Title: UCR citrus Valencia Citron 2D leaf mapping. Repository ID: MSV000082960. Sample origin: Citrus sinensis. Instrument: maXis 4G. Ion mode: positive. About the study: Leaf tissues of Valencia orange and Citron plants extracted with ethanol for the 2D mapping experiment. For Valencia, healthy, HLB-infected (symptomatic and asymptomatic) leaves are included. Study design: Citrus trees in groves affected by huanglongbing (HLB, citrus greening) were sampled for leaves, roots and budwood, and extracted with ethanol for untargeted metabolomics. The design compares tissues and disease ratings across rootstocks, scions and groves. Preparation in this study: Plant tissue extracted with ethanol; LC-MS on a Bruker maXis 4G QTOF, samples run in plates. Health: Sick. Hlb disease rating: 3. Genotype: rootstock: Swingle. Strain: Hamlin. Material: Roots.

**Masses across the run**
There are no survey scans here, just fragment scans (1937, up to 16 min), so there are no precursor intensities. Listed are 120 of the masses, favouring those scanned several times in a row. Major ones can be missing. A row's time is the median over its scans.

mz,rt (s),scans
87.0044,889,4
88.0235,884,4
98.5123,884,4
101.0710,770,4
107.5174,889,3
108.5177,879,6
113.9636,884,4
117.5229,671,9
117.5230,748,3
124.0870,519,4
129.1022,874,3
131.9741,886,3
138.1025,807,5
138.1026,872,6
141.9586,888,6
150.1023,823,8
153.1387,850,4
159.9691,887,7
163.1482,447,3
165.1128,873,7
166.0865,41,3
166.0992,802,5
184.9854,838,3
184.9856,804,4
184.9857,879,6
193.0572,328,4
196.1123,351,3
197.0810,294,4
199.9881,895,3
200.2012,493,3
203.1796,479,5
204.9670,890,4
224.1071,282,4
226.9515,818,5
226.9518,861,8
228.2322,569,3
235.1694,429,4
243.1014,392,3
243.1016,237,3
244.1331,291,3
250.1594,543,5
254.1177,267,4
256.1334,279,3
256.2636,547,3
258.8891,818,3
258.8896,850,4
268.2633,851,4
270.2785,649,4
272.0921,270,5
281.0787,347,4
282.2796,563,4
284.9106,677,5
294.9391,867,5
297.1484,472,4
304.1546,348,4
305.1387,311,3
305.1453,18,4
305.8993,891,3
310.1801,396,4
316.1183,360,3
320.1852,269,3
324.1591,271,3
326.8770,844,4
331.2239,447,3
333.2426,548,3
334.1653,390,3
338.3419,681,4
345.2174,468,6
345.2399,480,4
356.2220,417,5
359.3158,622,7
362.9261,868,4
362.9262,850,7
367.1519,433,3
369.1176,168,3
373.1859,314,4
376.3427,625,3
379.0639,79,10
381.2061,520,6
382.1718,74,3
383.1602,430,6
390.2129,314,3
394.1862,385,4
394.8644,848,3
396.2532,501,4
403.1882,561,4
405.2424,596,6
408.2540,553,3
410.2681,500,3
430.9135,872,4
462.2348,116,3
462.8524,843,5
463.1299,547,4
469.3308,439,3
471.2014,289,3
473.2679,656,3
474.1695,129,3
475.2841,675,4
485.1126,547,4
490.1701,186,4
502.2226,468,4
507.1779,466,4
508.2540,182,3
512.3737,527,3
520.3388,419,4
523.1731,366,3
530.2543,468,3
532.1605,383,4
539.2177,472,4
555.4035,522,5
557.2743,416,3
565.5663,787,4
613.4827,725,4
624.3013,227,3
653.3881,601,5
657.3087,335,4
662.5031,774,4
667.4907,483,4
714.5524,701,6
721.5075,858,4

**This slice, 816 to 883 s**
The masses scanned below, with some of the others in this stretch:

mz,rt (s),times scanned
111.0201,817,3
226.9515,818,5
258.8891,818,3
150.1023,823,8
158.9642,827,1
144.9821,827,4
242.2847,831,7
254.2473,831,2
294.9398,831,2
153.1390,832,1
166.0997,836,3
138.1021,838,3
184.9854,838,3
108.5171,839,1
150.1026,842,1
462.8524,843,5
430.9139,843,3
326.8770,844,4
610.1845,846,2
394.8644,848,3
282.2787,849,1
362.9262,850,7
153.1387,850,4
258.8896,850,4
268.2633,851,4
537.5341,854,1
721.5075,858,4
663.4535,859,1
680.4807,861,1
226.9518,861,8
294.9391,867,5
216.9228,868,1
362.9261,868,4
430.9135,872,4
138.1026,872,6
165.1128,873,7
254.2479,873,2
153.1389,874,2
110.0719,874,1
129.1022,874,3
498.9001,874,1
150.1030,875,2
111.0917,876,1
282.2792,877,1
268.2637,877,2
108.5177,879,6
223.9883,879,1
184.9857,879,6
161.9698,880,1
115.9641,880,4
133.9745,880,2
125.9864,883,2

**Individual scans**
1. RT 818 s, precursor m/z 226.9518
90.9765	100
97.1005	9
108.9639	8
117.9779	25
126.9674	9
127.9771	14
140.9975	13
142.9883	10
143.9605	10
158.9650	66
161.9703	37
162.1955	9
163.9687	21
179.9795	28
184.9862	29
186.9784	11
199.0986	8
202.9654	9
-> Reads as salt cluster ion. This scan alone may not settle the call. Estimated probability 0.78.

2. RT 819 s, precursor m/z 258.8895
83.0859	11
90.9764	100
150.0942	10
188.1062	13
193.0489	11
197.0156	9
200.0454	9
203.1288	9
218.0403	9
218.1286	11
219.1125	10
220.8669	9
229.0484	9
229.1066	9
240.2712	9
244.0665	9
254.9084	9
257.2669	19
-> Reads as inorganic or metal-containing ion. This scan alone may not settle the call. Estimated probability 0.77.

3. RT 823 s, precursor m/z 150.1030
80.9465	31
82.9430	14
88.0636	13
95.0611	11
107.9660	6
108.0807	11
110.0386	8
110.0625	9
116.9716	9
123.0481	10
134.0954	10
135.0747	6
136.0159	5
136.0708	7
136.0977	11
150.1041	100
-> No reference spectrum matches. No confident formula. Fragments with one fitting formula: 108.0807 C7H10N+, 95.0611 C5H7N2+.

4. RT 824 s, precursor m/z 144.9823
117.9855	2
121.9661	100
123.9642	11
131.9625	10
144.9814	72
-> Reads as inorganic or metal-containing ion. Estimated probability 0.80.

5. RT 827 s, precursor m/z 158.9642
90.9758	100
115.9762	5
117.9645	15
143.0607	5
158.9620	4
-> Reads as salt cluster ion. This scan alone may not settle the call. Estimated probability 0.95.

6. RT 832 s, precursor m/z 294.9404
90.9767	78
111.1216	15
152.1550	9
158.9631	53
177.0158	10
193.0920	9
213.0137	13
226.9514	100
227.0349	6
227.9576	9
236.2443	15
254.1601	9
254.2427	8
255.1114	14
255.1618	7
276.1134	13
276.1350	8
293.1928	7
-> Reads as salt cluster ion. Estimated probability 0.80.

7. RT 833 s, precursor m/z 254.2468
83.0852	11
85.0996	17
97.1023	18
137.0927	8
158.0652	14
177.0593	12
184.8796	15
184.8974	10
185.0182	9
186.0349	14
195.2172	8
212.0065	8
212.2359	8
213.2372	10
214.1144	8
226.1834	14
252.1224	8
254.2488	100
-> Tentative composition C16H32NO+. This scan alone may not settle the call.

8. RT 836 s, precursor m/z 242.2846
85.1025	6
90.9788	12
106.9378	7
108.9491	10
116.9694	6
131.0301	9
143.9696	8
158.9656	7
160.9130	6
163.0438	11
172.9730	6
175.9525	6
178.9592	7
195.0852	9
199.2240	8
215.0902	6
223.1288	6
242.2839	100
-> Tentative composition C16H36N+.

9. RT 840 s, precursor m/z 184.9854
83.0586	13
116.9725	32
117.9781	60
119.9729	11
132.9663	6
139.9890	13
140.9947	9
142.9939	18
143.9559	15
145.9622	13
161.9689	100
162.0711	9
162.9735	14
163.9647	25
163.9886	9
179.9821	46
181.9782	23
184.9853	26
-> Reads as inorganic or metal-containing ion. Estimated probability 0.80.

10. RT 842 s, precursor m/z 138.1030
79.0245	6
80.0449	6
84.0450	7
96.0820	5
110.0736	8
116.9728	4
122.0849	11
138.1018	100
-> Tentative composition C7H12N3+. This scan alone may not settle the call.

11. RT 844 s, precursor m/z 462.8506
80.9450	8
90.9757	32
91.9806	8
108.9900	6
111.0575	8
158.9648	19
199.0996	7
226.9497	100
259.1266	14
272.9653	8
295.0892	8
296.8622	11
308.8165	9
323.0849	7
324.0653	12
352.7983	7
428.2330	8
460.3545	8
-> Reads as inorganic or metal-containing ion. This scan alone may not settle the call. Estimated probability 0.72.

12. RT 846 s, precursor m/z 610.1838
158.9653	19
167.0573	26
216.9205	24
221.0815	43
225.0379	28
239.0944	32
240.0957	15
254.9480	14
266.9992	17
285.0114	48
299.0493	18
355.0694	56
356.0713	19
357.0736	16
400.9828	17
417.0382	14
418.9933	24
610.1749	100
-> Reads as siloxane background ion. This scan alone may not settle the call. Estimated probability 0.93.

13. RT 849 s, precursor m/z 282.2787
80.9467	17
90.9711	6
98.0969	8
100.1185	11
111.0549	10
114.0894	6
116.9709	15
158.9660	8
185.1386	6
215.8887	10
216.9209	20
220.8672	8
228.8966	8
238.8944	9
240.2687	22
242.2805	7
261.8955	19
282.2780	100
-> Tentative composition C18H36NO+.

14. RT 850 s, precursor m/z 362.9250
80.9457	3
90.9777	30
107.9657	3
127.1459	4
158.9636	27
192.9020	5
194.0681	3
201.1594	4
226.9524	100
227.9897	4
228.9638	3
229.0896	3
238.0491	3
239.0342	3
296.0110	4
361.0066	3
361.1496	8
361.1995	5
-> Reads as salt cluster ion. Estimated probability 0.80.

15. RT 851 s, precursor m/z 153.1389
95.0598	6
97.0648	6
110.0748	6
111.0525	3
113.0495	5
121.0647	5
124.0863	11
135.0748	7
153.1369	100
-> Tentative composition C9H17N2+. This scan alone may not settle the call.

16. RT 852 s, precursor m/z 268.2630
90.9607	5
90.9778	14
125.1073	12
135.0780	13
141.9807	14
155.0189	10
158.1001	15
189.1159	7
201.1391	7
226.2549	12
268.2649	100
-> Tentative composition C17H34NO+. This scan alone may not settle the call.

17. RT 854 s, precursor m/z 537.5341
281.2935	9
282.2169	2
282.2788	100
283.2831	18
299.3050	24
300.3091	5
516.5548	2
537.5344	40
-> Tentatively N-[2-(hexadecanoylamino)ethyl]hexadecanamide, CCCCCCCCCCCCCCCC(=O)NCCNC(=O)CCCCCCCCCCCCCCC or a related isomer (C34H68N2O2, [M+H]+). Estimated probability 0.60. Likely class: Fatty Acyls. This scan alone may not settle the call.
Annotated peaks:
- m/z 281.2935 C18H37N2+
- m/z 282.2788 C18H36NO+
- m/z 299.3050 C18H39N2O+
- m/z 537.5344 precursor

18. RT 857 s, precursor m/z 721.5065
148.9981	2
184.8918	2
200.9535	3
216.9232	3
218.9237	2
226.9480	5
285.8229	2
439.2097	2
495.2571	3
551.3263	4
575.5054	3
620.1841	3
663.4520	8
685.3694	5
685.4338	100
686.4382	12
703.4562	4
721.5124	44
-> Tentative composition C44H70N2O4P+. Another ion of the same compound would help confirm this. Some main peaks are unassigned, so the spectrum may be mixed.

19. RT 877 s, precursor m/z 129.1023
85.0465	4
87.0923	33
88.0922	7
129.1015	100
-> Likely formula C6H12N2O ([M+H]+, ion C6H13N2O+). Estimated probability 0.92.
Annotated peaks:
- m/z 87.0923 C4H11N2+ (loss of C2H2O)
- m/z 129.1015 precursor
Chance of each structure for C6H12N2O [M+H]+:
- 1-Acetylpiperazine, CC(=O)N1CCNCC1: 0.28
- not listed: 0.72

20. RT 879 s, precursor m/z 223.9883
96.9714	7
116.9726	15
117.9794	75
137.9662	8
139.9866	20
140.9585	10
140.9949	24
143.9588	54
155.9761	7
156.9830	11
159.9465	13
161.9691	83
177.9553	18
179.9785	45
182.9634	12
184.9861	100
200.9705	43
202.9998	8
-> Reads as inorganic or metal-containing ion. Estimated probability 0.80.

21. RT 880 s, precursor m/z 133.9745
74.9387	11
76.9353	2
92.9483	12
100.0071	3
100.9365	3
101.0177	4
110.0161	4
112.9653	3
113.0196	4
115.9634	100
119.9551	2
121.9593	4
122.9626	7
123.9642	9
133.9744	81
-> Reads as inorganic or metal-containing ion. Estimated probability 0.80.

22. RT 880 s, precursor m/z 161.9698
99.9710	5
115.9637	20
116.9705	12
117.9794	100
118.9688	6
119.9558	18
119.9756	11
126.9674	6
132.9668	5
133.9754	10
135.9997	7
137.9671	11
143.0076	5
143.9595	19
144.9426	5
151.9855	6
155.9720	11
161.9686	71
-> Reads as inorganic or metal-containing ion. Estimated probability 0.80.

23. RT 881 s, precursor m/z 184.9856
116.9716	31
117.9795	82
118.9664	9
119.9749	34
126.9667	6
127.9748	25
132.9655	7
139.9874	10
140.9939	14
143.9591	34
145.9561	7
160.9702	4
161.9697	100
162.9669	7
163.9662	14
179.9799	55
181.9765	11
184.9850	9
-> Reads as inorganic or metal-containing ion. Estimated probability 0.80.

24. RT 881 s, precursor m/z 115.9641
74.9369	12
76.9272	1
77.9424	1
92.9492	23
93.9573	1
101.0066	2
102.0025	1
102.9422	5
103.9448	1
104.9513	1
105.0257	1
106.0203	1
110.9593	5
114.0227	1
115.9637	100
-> Reads as inorganic or metal-containing ion. Estimated probability 0.80.

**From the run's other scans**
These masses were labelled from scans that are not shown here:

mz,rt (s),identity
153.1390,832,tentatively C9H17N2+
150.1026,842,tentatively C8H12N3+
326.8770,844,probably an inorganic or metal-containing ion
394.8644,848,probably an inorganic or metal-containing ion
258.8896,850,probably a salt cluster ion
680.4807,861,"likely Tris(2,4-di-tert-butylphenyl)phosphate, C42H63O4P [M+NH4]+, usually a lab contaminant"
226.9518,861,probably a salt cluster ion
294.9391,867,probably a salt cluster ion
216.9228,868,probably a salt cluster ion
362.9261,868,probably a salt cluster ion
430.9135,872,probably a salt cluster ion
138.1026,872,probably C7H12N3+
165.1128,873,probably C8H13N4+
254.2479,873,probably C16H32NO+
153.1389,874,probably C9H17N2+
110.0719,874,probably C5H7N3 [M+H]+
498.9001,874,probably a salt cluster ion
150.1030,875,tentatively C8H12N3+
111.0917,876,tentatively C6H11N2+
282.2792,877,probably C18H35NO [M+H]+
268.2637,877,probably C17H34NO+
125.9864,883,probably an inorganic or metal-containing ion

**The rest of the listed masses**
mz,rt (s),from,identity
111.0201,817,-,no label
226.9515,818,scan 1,probably a salt cluster ion
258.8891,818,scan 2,probably an inorganic or metal-containing ion
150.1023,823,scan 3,no label
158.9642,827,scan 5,probably a salt cluster ion
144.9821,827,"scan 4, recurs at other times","probably an inorganic or metal-containing ion (perhaps background, or a peak's tail)"
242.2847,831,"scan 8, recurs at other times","tentatively C16H36N+ (perhaps background, or a peak's tail)"
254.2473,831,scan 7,tentatively C16H32NO+
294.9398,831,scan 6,probably a salt cluster ion
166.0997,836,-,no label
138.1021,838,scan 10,tentatively C7H12N3+
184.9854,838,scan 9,probably an inorganic or metal-containing ion
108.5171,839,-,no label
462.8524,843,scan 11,probably an inorganic or metal-containing ion
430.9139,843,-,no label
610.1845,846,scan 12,probably a siloxane background ion
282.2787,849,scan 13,tentatively C18H36NO+
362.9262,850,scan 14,probably a salt cluster ion
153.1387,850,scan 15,tentatively C9H17N2+
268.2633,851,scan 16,tentatively C17H34NO+
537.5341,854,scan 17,"tentatively N-[2-(hexadecanoylamino)ethyl]hexadecanamide or an isomer, C34H68N2O2 [M+H]+, usually a lab contaminant"
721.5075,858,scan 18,tentatively C44H70N2O4P+ (the spectrum may be mixed)
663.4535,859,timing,"probably [M+H]+ of the molecule that gives 680.4807 (likely Tris(2,4-di-tert-butylphenyl)phosphate), usually a lab contaminant"
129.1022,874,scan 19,probably C6H12N2O [M+H]+
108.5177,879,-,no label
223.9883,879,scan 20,probably an inorganic or metal-containing ion
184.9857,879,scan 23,probably an inorganic or metal-containing ion
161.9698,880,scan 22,probably an inorganic or metal-containing ion
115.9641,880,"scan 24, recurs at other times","probably an inorganic or metal-containing ion (perhaps background, or a peak's tail)"
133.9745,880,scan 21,probably an inorganic or metal-containing ion

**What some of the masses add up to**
- At 861 s, 2 masses probably come from one molecule, likely Tris(2,4-di-tert-butylphenyl)phosphate (C42H63O4P), usually a lab contaminant: 680.4807 [M+NH4]+ and 663.4535 [M+H]+.